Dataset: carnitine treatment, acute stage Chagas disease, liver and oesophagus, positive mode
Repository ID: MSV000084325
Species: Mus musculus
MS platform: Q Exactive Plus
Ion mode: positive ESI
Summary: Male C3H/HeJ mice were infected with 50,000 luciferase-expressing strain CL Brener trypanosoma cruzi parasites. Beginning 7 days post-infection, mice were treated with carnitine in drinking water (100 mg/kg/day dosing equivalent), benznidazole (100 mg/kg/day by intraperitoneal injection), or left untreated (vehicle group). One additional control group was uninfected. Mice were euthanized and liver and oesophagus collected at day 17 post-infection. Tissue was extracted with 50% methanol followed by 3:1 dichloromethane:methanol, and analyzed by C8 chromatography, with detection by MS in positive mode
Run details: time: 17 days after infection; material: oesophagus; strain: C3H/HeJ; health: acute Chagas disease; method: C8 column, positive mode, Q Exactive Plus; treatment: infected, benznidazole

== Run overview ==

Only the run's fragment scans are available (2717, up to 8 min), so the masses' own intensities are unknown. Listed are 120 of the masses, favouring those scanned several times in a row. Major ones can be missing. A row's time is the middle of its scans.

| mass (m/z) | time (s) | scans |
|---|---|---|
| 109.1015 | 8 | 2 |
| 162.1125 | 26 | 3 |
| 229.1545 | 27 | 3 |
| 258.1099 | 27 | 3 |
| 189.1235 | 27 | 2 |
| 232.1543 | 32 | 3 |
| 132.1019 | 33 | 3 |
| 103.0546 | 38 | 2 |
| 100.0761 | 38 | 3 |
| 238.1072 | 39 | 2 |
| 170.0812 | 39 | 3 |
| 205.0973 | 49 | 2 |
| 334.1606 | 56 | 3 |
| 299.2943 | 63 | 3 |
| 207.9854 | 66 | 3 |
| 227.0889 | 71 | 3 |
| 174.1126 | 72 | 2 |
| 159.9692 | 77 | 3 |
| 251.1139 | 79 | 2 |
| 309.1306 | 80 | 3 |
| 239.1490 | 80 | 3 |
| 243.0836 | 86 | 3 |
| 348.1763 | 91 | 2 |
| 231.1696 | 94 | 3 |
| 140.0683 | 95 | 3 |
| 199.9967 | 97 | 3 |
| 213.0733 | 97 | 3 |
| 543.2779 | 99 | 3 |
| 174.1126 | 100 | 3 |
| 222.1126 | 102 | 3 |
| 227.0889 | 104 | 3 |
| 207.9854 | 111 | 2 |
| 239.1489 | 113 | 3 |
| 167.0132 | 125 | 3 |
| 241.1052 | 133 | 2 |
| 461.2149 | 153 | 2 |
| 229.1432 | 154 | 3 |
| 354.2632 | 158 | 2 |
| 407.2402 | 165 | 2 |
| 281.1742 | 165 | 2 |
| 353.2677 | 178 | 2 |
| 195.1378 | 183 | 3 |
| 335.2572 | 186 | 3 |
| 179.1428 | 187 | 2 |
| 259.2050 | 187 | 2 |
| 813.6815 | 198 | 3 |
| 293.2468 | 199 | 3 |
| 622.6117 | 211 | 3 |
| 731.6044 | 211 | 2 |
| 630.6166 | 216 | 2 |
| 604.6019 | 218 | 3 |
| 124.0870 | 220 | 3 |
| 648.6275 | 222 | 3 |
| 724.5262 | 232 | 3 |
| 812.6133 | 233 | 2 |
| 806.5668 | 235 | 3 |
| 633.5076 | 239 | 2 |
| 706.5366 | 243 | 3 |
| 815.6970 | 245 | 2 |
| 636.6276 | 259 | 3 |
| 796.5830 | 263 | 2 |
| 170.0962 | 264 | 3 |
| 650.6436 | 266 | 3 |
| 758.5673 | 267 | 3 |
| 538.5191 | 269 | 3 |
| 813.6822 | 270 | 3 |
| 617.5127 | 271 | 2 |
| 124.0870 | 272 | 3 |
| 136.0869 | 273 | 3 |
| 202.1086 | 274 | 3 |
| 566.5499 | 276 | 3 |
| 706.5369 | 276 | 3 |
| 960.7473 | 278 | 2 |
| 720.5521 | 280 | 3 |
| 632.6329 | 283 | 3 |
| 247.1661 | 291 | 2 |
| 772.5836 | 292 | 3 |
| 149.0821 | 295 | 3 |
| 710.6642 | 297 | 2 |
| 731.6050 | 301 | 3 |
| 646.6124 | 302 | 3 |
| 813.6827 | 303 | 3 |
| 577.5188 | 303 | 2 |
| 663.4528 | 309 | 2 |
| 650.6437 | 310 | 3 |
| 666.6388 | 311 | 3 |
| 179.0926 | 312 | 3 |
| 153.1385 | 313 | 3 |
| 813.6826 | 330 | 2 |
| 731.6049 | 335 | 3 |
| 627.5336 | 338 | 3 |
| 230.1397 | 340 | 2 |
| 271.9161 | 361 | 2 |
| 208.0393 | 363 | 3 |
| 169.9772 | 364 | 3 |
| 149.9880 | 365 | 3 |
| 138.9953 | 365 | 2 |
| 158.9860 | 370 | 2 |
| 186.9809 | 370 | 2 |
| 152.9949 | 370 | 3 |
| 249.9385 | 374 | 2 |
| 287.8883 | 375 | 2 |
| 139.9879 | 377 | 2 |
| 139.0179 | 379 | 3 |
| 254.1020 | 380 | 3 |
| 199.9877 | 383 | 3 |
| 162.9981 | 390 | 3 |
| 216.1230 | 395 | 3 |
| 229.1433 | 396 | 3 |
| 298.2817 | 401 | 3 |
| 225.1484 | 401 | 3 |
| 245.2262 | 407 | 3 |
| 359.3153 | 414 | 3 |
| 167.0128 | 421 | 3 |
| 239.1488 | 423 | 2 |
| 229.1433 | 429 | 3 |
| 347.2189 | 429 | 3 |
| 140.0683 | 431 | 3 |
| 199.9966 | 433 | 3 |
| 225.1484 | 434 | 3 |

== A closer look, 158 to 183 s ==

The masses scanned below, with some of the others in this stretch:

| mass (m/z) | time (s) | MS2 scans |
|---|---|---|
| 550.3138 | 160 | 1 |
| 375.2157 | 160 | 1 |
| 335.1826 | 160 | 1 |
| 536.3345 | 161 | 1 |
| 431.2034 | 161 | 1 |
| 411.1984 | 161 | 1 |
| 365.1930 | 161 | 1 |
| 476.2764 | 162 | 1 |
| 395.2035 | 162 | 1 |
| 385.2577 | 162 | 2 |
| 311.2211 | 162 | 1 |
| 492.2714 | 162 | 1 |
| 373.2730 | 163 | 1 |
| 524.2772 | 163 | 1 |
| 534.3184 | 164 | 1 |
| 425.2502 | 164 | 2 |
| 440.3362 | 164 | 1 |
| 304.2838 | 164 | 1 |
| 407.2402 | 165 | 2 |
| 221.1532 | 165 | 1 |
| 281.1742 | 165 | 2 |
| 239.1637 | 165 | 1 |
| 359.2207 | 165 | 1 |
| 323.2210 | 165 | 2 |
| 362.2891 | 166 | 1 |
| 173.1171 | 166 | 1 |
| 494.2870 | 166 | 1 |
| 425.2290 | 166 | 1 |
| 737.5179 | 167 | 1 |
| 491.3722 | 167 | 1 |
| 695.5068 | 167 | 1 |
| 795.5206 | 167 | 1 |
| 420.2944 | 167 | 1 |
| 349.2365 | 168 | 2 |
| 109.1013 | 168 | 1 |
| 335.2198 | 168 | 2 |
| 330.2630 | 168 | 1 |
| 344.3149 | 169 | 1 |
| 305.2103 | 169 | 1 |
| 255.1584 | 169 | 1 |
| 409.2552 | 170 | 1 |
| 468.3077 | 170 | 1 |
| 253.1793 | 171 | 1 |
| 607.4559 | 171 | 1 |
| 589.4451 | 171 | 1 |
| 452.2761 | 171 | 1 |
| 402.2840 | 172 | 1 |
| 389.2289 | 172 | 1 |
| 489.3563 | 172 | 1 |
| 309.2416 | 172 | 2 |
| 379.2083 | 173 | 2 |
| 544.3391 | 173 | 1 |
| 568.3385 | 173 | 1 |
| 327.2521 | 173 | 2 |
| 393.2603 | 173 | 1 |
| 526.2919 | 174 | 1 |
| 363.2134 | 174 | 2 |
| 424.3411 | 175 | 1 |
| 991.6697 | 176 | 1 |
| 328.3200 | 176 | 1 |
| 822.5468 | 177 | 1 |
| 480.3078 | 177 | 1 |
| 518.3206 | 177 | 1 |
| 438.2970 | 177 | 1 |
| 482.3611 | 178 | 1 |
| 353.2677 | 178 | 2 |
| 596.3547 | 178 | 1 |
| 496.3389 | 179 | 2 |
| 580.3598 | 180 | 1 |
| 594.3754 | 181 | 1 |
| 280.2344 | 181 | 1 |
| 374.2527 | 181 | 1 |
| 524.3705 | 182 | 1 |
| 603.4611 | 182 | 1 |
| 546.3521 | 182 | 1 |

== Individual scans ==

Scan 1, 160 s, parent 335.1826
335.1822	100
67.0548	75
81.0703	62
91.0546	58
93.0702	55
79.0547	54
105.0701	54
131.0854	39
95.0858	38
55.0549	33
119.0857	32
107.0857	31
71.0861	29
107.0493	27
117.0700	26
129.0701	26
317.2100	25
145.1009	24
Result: Fragments with one fitting formula: 145.1009 C11H13+, 131.0854 C10H11+, 129.0701 C10H9+, 119.0857 C9H11+, 117.0700 C9H9+, 107.0857 C8H11+, 107.0493 C7H7O+, 105.0701 C8H9+, 95.0858 C7H11+, 93.0702 C7H9+, 91.0546 C7H7+, 81.0703 C6H9+, 79.0547 C6H7+, 71.0861 C5H11+, 67.0548 C5H7+, 55.0549 C4H7+. Tentative formulas, best first: C17H28NaO5+ 0.10.

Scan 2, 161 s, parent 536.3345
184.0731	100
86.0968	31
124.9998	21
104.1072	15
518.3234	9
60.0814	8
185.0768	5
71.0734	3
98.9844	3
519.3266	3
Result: C26H51NO8P+; most likely C26H50NO8P as [M+H]+. No structure assigned. (p = 0.98). Class: Glycerophospholipids.
Peaks:
518.3234 C26H49NO7P+ (H2O lost)
184.0731 C5H15NO4P+
124.9998 C2H6O4P+
104.1072 C5H14NO+
86.0968 C5H12N+
60.0814 C3H10N+

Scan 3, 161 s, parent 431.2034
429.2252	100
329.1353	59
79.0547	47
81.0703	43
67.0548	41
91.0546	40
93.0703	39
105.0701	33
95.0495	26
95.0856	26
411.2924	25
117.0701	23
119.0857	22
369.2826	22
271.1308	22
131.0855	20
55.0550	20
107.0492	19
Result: Ion formula probably C22H32NaO7+. This ion alone may not settle the call. (p = 0.65).
Peaks:
329.1353 C17H22NaO5+ (C5H10O2 lost)
271.1308 C15H20NaO3+ (C7H12O4 lost)
131.0855 C10H11+
119.0857 C9H11+
117.0701 C9H9+
107.0492 C7H7O+
105.0701 C8H9+
95.0856 C7H11+
95.0495 C6H7O+
93.0703 C7H9+
91.0546 C7H7+
81.0703 C6H9+
79.0547 C6H7+
67.0548 C5H7+
55.0550 C4H7+

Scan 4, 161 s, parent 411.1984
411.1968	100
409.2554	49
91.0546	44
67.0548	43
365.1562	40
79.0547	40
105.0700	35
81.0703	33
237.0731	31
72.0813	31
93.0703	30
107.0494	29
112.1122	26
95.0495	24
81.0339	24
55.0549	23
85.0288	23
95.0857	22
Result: Fragments with one fitting formula: 112.1122 C7H14N+, 107.0494 C7H7O+, 105.0700 C8H9+, 95.0857 C7H11+, 95.0495 C6H7O+, 93.0703 C7H9+, 91.0546 C7H7+, 85.0288 C4H5O2+, 81.0703 C6H9+, 81.0339 C5H5O+, 79.0547 C6H7+, 72.0813 C4H10N+, 67.0548 C5H7+, 55.0549 C4H7+.

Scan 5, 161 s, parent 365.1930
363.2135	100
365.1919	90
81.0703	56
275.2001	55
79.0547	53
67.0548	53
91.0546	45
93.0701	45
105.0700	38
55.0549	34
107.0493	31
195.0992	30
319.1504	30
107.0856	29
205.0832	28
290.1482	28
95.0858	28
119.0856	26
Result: Fragments with one fitting formula: 119.0856 C9H11+, 107.0856 C8H11+, 107.0493 C7H7O+, 105.0700 C8H9+, 95.0858 C7H11+, 93.0701 C7H9+, 91.0546 C7H7+, 81.0703 C6H9+, 79.0547 C6H7+, 67.0548 C5H7+, 55.0549 C4H7+.

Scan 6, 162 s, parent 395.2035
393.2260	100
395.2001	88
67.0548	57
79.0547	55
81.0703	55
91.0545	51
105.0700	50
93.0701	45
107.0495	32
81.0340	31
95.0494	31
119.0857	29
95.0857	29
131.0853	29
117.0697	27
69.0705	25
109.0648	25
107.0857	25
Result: Fragments with one fitting formula: 131.0853 C10H11+, 119.0857 C9H11+, 117.0697 C9H9+, 109.0648 C7H9O+, 107.0857 C8H11+, 107.0495 C7H7O+, 105.0700 C8H9+, 95.0857 C7H11+, 95.0494 C6H7O+, 93.0701 C7H9+, 91.0545 C7H7+, 81.0703 C6H9+, 81.0340 C5H5O+, 79.0547 C6H7+, 69.0705 C5H9+, 67.0548 C5H7+.

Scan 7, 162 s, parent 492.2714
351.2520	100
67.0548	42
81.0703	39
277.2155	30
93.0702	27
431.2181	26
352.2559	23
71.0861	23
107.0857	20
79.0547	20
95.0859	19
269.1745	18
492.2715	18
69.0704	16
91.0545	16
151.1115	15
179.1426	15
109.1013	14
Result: Ion formula probably C23H43NO8P+. (p = 0.78). Class: Glycerophospholipids.
Peaks:
492.2715 C23H43NO8P+ (precursor)
277.2155 C18H29O2+
269.1745 C15H25O4+
179.1426 C12H19O+
151.1115 C10H15O+
109.1013 C8H13+
107.0857 C8H11+
95.0859 C7H11+
93.0702 C7H9+
91.0545 C7H7+
81.0703 C6H9+
79.0547 C6H7+
71.0861 C5H11+
69.0704 C5H9+
67.0548 C5H7+

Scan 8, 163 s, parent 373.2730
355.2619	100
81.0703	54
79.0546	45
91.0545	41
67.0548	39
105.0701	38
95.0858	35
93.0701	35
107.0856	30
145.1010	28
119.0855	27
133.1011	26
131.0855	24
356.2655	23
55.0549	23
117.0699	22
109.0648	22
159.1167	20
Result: Composition C24H37O3+; not identified further. (p = 0.99).
Peaks:
159.1167 C12H15+
145.1010 C11H13+
133.1011 C10H13+
131.0855 C10H11+
119.0855 C9H11+
117.0699 C9H9+
109.0648 C7H9O+
107.0856 C8H11+
105.0701 C8H9+
95.0858 C7H11+
93.0701 C7H9+
91.0545 C7H7+
81.0703 C6H9+
79.0546 C6H7+
67.0548 C5H7+
55.0549 C4H7+

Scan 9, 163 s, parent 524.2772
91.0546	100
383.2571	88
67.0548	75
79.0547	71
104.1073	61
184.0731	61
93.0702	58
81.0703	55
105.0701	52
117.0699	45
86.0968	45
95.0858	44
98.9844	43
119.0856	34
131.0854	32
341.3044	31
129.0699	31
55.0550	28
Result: Fragments with one fitting formula: 131.0854 C10H11+, 129.0699 C10H9+, 119.0856 C9H11+, 117.0699 C9H9+, 105.0701 C8H9+, 104.1073 C5H14NO+, 95.0858 C7H11+, 93.0702 C7H9+, 91.0546 C7H7+, 86.0968 C5H12N+, 81.0703 C6H9+, 79.0547 C6H7+, 67.0548 C5H7+, 55.0550 C4H7+. Tentative formulas, best first: C27H43NO7P+ 0.50.

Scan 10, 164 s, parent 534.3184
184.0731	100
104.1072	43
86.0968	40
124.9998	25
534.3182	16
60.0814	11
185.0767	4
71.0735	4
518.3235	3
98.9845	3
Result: Probably PC 18:2, C26H48NO8P, as [M+H]+. (p = 0.72).
Peaks:
534.3182 C26H49NO8P+ (precursor)
184.0731 C5H15NO4P+
124.9998 C2H6O4P+
104.1072 C5H14NO+
86.0968 C5H12N+
60.0814 C3H10N+

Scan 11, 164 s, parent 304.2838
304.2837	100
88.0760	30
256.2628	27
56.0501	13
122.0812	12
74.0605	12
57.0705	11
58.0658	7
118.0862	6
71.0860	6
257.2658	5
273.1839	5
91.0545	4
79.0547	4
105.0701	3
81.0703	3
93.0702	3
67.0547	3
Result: [M+H]+ of C17H37NO3; a weak lead is N,N-bis(2-hydroxyethyl)tridecan-1-amine oxide, CCCCCCCCCCCCC[N+]([O-])(CCO)CCO or something close to it. (p = 0.59).
Peaks:
304.2837 C17H38NO3+ (precursor)
122.0812 C4H12NO3+ (C13H26 lost)
118.0862 C5H12NO2+ (C12H26O lost)
105.0701 C8H9+
93.0702 C7H9+
91.0545 C7H7+
88.0760 C4H10NO+
81.0703 C6H9+
79.0547 C6H7+
74.0605 C3H8NO+
71.0860 C5H11+
67.0547 C5H7+
58.0658 C3H8N+
57.0705 C4H9+
56.0501 C3H6N+

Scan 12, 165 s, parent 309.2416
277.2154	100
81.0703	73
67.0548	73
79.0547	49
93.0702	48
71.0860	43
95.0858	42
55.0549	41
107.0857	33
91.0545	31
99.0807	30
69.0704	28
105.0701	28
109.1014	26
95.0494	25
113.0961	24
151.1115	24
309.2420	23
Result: Composition C19H33O3+; not identified further. (p = 1.00). Class: Fatty Acyls.
Peaks:
309.2420 C19H33O3+ (precursor)
151.1115 C10H15O+ (C9H18O2 lost)
113.0961 C7H13O+ (C12H20O2 lost)
109.1014 C8H13+
107.0857 C8H11+
105.0701 C8H9+
99.0807 C6H11O+
95.0858 C7H11+
95.0494 C6H7O+
93.0702 C7H9+
91.0545 C7H7+
81.0703 C6H9+
79.0547 C6H7+
71.0860 C5H11+
69.0704 C5H9+
67.0548 C5H7+
55.0549 C4H7+

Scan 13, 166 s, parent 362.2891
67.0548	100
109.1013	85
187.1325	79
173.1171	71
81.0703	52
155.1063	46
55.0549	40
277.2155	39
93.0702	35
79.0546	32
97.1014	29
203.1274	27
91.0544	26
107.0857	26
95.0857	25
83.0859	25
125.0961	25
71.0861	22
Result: C19H40NO5+; most likely C19H36O5 as [M+NH4]+. No structure assigned. (p = 0.99). Class: Fatty Acyls.
Peaks:
277.2155 C18H29O2+
203.1274 C10H19O4+ (C9H21NO lost)
187.1325 C10H19O3+ (C9H21NO2 lost)
173.1171 C9H17O3+ (C10H23NO2 lost)
155.1063 C9H15O2+
125.0961 C8H13O+
109.1013 C8H13+
107.0857 C8H11+
97.1014 C7H13+
95.0857 C7H11+
93.0702 C7H9+
91.0544 C7H7+
83.0859 C6H11+
81.0703 C6H9+
79.0546 C6H7+
71.0861 C5H11+
67.0548 C5H7+
55.0549 C4H7+

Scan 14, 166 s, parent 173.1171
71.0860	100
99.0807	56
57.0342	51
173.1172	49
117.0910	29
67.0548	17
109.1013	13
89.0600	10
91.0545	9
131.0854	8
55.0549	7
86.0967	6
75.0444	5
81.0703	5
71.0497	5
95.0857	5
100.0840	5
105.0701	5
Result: Composition C9H17O3+; not identified further. (p = 0.99).
Peaks:
173.1172 C9H17O3+ (precursor)
117.0910 C6H13O2+ (C3H4O lost)
109.1013 C8H13+ (CH2O2 + H2O lost)
105.0701 C8H9+
99.0807 C6H11O+ (C3H6O2 lost)
95.0857 C7H11+ (C2H6O3 lost)
91.0545 C7H7+
89.0600 C4H9O2+ (C5H8O lost)
81.0703 C6H9+ (C3H8O3 lost)
75.0444 C3H7O2+ (C6H10O lost)
71.0860 C5H11+ (C4H6O3 lost)
71.0497 C4H7O+ (C5H10O2 lost)
67.0548 C5H7+ (C4H10O3 lost)
57.0342 C3H5O+ (C6H12O2 lost)
55.0549 C4H7+ (C5H10O3 lost)
Ranked candidates:
[(2R)-2,3-dihydroxypropyl] hexanoate, CCCCCC(=O)OCC(O)CO as [M+H-H2O]+: 0.08
oxiran-2-ylmethyl hexanoate, CCCCCC(=O)OCC1CO1 as [M+H]+: 0.03
none of these: 0.89

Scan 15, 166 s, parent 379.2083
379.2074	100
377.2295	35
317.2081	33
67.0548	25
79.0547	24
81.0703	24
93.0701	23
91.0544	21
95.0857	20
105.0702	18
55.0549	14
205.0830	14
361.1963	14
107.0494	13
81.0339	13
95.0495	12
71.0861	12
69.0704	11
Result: Fragments with one fitting formula: 107.0494 C7H7O+, 105.0702 C8H9+, 95.0857 C7H11+, 95.0495 C6H7O+, 93.0701 C7H9+, 91.0544 C7H7+, 81.0703 C6H9+, 81.0339 C5H5O+, 79.0547 C6H7+, 71.0861 C5H11+, 69.0704 C5H9+, 67.0548 C5H7+, 55.0549 C4H7+.

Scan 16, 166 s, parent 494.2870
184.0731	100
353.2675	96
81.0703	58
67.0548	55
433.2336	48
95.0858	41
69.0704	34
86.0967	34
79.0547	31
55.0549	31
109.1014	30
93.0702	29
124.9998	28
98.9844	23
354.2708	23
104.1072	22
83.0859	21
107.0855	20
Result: Ion formula probably C23H45NO8P+. (p = 0.89). Class: Glycerophospholipids.
Peaks:
184.0731 C5H15NO4P+
124.9998 C2H6O4P+
109.1014 C8H13+
107.0855 C8H11+
104.1072 C5H14NO+
98.9844 H4O4P+
95.0858 C7H11+
93.0702 C7H9+
86.0967 C5H12N+
83.0859 C6H11+
81.0703 C6H9+
79.0547 C6H7+
69.0704 C5H9+
67.0548 C5H7+
55.0549 C4H7+

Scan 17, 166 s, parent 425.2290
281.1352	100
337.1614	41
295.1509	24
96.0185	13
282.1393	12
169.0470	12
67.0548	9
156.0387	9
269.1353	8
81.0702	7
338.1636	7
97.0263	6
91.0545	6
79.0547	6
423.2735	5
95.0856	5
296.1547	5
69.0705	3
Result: Fragments with one fitting formula: 95.0856 C7H11+, 91.0545 C7H7+, 81.0702 C6H9+, 79.0547 C6H7+, 67.0548 C5H7+.

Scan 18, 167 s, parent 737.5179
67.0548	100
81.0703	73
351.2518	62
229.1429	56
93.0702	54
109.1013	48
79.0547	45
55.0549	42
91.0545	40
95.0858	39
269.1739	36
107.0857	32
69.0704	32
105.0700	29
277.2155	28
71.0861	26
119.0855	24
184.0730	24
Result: Composition C42H73O10+; not identified further. (p = 0.93).
Peaks:
277.2155 C18H29O2+
229.1429 C12H21O4+
119.0855 C9H11+
109.1013 C8H13+
107.0857 C8H11+
105.0700 C8H9+
95.0858 C7H11+
93.0702 C7H9+
91.0545 C7H7+
81.0703 C6H9+
79.0547 C6H7+
71.0861 C5H11+
69.0704 C5H9+
67.0548 C5H7+
55.0549 C4H7+

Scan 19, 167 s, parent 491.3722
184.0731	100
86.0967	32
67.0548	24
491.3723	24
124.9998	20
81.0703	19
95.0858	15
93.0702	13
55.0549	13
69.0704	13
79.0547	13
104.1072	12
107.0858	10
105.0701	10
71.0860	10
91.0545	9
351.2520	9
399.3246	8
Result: Fragments with one fitting formula: 107.0858 C8H11+, 105.0701 C8H9+, 104.1072 C5H14NO+, 95.0858 C7H11+, 93.0702 C7H9+, 91.0545 C7H7+, 86.0967 C5H12N+, 81.0703 C6H9+, 79.0547 C6H7+, 71.0860 C5H11+, 69.0704 C5H9+, 67.0548 C5H7+, 55.0549 C4H7+.

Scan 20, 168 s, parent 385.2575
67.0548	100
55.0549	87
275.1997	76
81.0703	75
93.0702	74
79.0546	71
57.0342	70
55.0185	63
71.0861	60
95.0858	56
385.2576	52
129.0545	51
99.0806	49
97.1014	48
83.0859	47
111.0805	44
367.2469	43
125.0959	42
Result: Composition C21H37O6+; not identified further. (p = 1.00).
Peaks:
385.2576 C21H37O6+ (precursor)
367.2469 C21H35O5+ (H2O lost)
129.0545 C6H9O3+
125.0959 C8H13O+
111.0805 C7H11O+
99.0806 C6H11O+
97.1014 C7H13+
95.0858 C7H11+
93.0702 C7H9+
83.0859 C6H11+
81.0703 C6H9+
79.0546 C6H7+
71.0861 C5H11+
67.0548 C5H7+
57.0342 C3H5O+
55.0549 C4H7+
55.0185 C3H3O+

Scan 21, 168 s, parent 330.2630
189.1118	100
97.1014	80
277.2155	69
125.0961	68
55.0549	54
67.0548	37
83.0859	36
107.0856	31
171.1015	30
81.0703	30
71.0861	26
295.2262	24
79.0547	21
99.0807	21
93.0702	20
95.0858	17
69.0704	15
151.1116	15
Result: Composition C18H36NO4+; not identified further. (p = 1.00). Class: Fatty Acyls.
Peaks:
295.2262 C18H31O3+ (H2O + NH3 lost)
277.2155 C18H29O2+ (2 H2O + NH3 lost)
189.1118 C9H17O4+ (C9H19N lost)
171.1015 C9H15O3+ (C9H21NO lost)
151.1116 C10H15O+
125.0961 C8H13O+
107.0856 C8H11+
99.0807 C6H11O+
97.1014 C7H13+
95.0858 C7H11+
93.0702 C7H9+
83.0859 C6H11+
81.0703 C6H9+
79.0547 C6H7+
71.0861 C5H11+
69.0704 C5H9+
67.0548 C5H7+
55.0549 C4H7+

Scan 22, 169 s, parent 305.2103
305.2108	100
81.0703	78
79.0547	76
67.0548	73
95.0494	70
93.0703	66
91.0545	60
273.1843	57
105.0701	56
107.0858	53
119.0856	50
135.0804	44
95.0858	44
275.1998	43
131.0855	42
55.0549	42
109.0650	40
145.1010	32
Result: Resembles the [M+H-H2O]+ spectrum of FA 18:3;O2 (m/z 293.2111); the precursor differs by +C. (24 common, 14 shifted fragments) Ion formula C19H29O3+. The link is tentative.
Peaks:
305.2108 C19H29O3+ (precursor)
275.1998 C18H27O2+ (CH2O lost)
145.1010 C11H13+ (C8H16O3 lost)
135.0804 C9H11O+ (C10H18O2 lost)
131.0855 C10H11+ (C9H18O3 lost)
119.0856 C9H11+ (C10H18O3 lost)
109.0650 C7H9O+ (C12H20O2 lost)
107.0858 C8H11+ (C11H18O3 lost)
105.0701 C8H9+
95.0858 C7H11+
95.0494 C6H7O+
93.0703 C7H9+
91.0545 C7H7+
81.0703 C6H9+
79.0547 C6H7+
67.0548 C5H7+
55.0549 C4H7+

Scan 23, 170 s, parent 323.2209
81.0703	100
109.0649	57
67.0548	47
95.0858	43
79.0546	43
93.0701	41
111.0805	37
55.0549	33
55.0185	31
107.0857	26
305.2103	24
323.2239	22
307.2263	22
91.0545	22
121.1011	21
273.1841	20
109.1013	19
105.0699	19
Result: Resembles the [M+H-H2O]+ spectrum of FA 18:3;O2 (m/z 293.2111); the precursor differs by +CH2O. (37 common, 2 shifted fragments) That gives C19H31O4+. The formula is firmer than the structure.
Peaks:
323.2239 C19H31O4+ (precursor)
305.2103 C19H29O3+ (H2O lost)
111.0805 C7H11O+
109.1013 C8H13+
109.0649 C7H9O+
107.0857 C8H11+
105.0699 C8H9+
95.0858 C7H11+
93.0701 C7H9+
91.0545 C7H7+
81.0703 C6H9+
79.0546 C6H7+
67.0548 C5H7+
55.0549 C4H7+
55.0185 C3H3O+

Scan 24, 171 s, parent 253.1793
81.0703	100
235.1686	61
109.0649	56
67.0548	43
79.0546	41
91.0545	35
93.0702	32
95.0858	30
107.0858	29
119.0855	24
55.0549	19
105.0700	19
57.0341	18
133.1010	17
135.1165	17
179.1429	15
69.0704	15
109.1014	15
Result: Composition C15H25O3+; not identified further. (p = 1.00).
Peaks:
179.1429 C12H19O+ (C3H6O2 lost)
135.1165 C10H15+ (C5H10O3 lost)
133.1010 C10H13+ (C5H12O3 lost)
119.0855 C9H11+ (C6H14O3 lost)
109.1014 C8H13+ (C7H12O3 lost)
109.0649 C7H9O+ (C8H16O2 lost)
107.0858 C8H11+ (C7H14O3 lost)
105.0700 C8H9+ (C7H16O3 lost)
95.0858 C7H11+ (C8H14O3 lost)
93.0702 C7H9+ (C8H16O3 lost)
91.0545 C7H7+ (C8H18O3 lost)
81.0703 C6H9+ (C9H16O3 lost)
79.0546 C6H7+ (C9H18O3 lost)
69.0704 C5H9+ (C10H16O3 lost)
67.0548 C5H7+ (C10H18O3 lost)
57.0341 C3H5O+ (C12H20O2 lost)
55.0549 C4H7+ (C11H18O3 lost)

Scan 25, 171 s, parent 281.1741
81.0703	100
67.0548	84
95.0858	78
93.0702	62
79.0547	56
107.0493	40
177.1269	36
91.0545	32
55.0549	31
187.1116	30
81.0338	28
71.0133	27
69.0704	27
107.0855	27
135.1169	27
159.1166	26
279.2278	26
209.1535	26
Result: Composition C16H25O4+; not identified further. (p = 0.99).
Peaks:
209.1535 C13H21O2+ (C3H4O2 lost)
187.1116 C13H15O+
177.1269 C12H17O+ (C4H8O3 lost)
159.1166 C12H15+ (C4H10O4 lost)
135.1169 C10H15+ (C6H10O4 lost)
107.0855 C8H11+ (C8H14O4 lost)
107.0493 C7H7O+ (C9H18O3 lost)
95.0858 C7H11+ (C9H14O4 lost)
93.0702 C7H9+ (C9H16O4 lost)
91.0545 C7H7+ (C9H18O4 lost)
81.0703 C6H9+
81.0338 C5H5O+
79.0547 C6H7+
71.0133 C3H3O2+
69.0704 C5H9+
67.0548 C5H7+
55.0549 C4H7+
Ranked candidates for C16H24O4 [M+H]+:
CC1CCCC=CC2CC(O)CC2C(O)C=CC(=O)O1: 0.14
C#CCCCCCCCCC1C(=O)OC(C)(C)OC1=O (in silico): 0.03
none of these: 0.83

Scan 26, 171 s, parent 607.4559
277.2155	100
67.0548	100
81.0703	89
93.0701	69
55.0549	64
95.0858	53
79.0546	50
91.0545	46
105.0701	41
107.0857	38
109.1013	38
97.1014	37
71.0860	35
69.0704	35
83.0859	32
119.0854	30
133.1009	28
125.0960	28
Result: Composition C36H63O7+; not identified further. This ion alone may not settle the call. (p = 0.93).
Peaks:
277.2155 C18H29O2+
133.1009 C10H13+
125.0960 C8H13O+
119.0854 C9H11+
109.1013 C8H13+
107.0857 C8H11+
105.0701 C8H9+
97.1014 C7H13+
95.0858 C7H11+
93.0701 C7H9+
91.0545 C7H7+
83.0859 C6H11+
81.0703 C6H9+
79.0546 C6H7+
71.0860 C5H11+
69.0704 C5H9+
67.0548 C5H7+
55.0549 C4H7+

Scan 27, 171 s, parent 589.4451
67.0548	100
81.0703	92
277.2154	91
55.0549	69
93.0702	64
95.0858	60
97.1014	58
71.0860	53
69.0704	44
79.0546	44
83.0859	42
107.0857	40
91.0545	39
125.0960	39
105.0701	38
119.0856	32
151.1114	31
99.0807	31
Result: Composition C36H61O6+; not identified further. (p = 0.99).
Peaks:
151.1114 C10H15O+
125.0960 C8H13O+
119.0856 C9H11+
107.0857 C8H11+
105.0701 C8H9+
99.0807 C6H11O+
97.1014 C7H13+
95.0858 C7H11+
93.0702 C7H9+
91.0545 C7H7+
83.0859 C6H11+
81.0703 C6H9+
79.0546 C6H7+
71.0860 C5H11+
69.0704 C5H9+
67.0548 C5H7+
55.0549 C4H7+

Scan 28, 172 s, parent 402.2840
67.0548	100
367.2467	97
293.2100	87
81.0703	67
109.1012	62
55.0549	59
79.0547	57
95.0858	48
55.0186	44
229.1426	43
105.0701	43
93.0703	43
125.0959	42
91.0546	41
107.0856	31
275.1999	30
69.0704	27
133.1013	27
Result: Composition C21H40NO6+; not identified further. (p = 1.00).
Peaks:
275.1999 C18H27O2+
133.1013 C10H13+
125.0959 C8H13O+
109.1012 C8H13+
107.0856 C8H11+
105.0701 C8H9+
95.0858 C7H11+
93.0703 C7H9+
91.0546 C7H7+
81.0703 C6H9+
79.0547 C6H7+
69.0704 C5H9+
67.0548 C5H7+
55.0549 C4H7+
55.0186 C3H3O+

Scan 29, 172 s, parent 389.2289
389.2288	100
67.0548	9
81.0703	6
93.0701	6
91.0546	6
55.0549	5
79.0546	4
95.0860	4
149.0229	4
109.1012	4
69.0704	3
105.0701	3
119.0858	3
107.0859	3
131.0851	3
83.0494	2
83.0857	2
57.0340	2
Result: C21H34NaO5+; most likely C21H34O5 as [M+Na]+. No structure assigned. (p = 0.96).
Peaks:
389.2288 C21H34NaO5+ (precursor)
149.0229 C8H5O3+
131.0851 C10H11+
119.0858 C9H11+
109.1012 C8H13+
107.0859 C8H11+
105.0701 C8H9+
95.0860 C7H11+
93.0701 C7H9+
91.0546 C7H7+
83.0857 C6H11+
83.0494 C5H7O+
81.0703 C6H9+
79.0546 C6H7+
69.0704 C5H9+
67.0548 C5H7+
57.0340 C3H5O+
55.0549 C4H7+

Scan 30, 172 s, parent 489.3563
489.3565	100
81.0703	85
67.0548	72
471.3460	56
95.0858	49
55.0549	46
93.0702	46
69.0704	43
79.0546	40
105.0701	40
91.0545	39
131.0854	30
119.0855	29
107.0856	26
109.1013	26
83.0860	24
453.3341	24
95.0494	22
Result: Neutral losses: H2O to 471.3460. Fragments with one fitting formula: 131.0854 C10H11+, 119.0855 C9H11+, 109.1013 C8H13+, 107.0856 C8H11+, 105.0701 C8H9+, 95.0858 C7H11+, 95.0494 C6H7O+, 93.0702 C7H9+, 91.0545 C7H7+, 83.0860 C6H11+, 81.0703 C6H9+, 79.0546 C6H7+, 69.0704 C5H9+, 67.0548 C5H7+, 55.0549 C4H7+.

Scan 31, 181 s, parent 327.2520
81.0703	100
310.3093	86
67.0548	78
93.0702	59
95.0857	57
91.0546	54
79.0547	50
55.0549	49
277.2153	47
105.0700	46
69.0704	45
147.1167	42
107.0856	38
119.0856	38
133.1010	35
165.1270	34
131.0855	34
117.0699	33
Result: C19H35O4+; most likely C19H34O4 as [M+H]+. No structure assigned. (p = 0.71). Class: Fatty Acyls.
Peaks:
165.1270 C11H17O+ (C8H18O3 lost)
147.1167 C11H15+
133.1010 C10H13+
131.0855 C10H11+
119.0856 C9H11+
117.0699 C9H9+
107.0856 C8H11+
105.0700 C8H9+
95.0857 C7H11+
93.0702 C7H9+
91.0546 C7H7+
81.0703 C6H9+
79.0547 C6H7+
69.0704 C5H9+
67.0548 C5H7+
55.0549 C4H7+

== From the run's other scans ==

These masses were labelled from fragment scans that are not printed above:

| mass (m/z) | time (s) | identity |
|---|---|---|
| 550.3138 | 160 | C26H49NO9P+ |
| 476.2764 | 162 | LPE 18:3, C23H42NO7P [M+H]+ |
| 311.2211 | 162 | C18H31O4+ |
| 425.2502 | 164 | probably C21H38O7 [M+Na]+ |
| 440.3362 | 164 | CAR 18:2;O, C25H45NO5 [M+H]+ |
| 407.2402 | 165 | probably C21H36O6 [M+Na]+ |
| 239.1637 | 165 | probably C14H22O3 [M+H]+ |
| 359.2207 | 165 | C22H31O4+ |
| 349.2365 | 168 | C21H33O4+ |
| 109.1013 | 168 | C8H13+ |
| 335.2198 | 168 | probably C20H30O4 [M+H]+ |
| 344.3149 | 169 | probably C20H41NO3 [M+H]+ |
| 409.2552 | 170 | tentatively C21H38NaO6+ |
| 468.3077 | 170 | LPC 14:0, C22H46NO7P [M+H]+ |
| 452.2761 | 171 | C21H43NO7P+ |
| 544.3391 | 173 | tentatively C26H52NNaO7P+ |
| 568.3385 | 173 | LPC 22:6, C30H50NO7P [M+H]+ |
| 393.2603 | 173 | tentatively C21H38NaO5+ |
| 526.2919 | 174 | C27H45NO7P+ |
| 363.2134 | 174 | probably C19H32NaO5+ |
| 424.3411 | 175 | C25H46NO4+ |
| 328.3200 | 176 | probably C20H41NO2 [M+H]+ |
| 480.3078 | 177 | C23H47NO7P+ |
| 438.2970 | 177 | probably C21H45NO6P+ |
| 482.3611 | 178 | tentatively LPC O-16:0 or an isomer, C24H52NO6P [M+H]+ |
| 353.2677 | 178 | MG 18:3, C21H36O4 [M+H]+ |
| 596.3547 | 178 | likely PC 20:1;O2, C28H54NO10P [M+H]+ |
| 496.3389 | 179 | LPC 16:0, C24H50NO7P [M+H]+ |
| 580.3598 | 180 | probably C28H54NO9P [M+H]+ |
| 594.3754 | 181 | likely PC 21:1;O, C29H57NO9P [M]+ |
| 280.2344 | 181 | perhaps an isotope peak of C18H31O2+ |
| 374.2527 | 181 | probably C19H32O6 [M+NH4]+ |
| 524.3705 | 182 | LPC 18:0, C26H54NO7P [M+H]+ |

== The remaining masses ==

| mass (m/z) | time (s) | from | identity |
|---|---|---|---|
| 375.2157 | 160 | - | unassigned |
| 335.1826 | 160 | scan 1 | unassigned |
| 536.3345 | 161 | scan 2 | probably C26H50NO8P [M+H]+ |
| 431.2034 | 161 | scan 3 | tentatively C22H32NaO7+ |
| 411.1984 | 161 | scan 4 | unassigned |
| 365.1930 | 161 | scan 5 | unassigned |
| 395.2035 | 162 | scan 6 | unassigned |
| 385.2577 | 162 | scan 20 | C21H37O6+ |
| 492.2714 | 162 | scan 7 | tentatively C23H43NO8P+ |
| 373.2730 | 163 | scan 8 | C24H37O3+ |
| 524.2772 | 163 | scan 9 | unassigned |
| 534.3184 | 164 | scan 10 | likely PC 18:2, C26H48NO8P [M+H]+ |
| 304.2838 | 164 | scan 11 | tentatively N,N-bis(2-hydroxyethyl)tridecan-1-amine oxide or an isomer, C17H37NO3 [M+H]+, usually a lab contaminant |
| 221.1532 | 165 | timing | probably [M+H-H2O]+ of the molecule that gives 239.1637 (C14H22O3) |
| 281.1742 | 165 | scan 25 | C16H25O4+ |
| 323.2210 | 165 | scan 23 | C19H31O4+ |
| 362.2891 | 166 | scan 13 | probably C19H36O5 [M+NH4]+ |
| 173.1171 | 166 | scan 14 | C9H17O3+ |
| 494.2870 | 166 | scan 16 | tentatively C23H45NO8P+ |
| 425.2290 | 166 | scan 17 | unassigned |
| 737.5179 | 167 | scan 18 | C42H73O10+ |
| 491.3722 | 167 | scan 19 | unassigned |
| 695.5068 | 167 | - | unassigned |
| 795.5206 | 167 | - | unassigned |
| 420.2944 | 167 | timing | probably [M+NH4]+ of the molecule that gives 425.2502 (C21H38O7) |
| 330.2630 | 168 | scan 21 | C18H36NO4+ |
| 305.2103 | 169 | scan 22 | C19H29O3+ |
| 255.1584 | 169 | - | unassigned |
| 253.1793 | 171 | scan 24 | C15H25O3+ |
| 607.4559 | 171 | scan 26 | probably C36H63O7+ |
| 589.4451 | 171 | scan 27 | C36H61O6+ |
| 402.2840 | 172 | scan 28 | C21H40NO6+ |
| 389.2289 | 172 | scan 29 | probably C21H34O5 [M+Na]+ |
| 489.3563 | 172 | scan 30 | unassigned |
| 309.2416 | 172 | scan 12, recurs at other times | C19H33O3+ (perhaps background, or a peak's tail) |
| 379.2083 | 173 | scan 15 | unassigned |
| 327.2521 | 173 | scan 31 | probably C19H34O4 [M+H]+ |
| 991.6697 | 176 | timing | probably [2M+H]+ of the molecule that gives 496.3389 (LPC 16:0) |
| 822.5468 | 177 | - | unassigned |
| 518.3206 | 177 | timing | probably [M+Na]+ of the molecule that gives 496.3389 (LPC 16:0) |
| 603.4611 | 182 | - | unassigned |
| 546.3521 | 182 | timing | probably [M+Na]+ of the molecule that gives 524.3705 (LPC 18:0) |

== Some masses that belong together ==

- At 164 s, 2 masses probably come from one molecule, C21H38O7: 425.2502 [M+Na]+ and 420.2944 [M+NH4]+.
- At 165 s, 2 masses probably come from one molecule, C14H22O3: 239.1637 [M+H]+ and 221.1532 [M+H-H2O]+.
- At 179 s, 3 masses probably come from one molecule, LPC 16:0 (C24H50NO7P): 496.3389 [M+H]+, 518.3206 [M+Na]+ and 991.6697 [2M+H]+.
- At 182 s, 2 masses probably come from one molecule, LPC 18:0 (C26H54NO7P): 524.3705 [M+H]+ and 546.3521 [M+Na]+.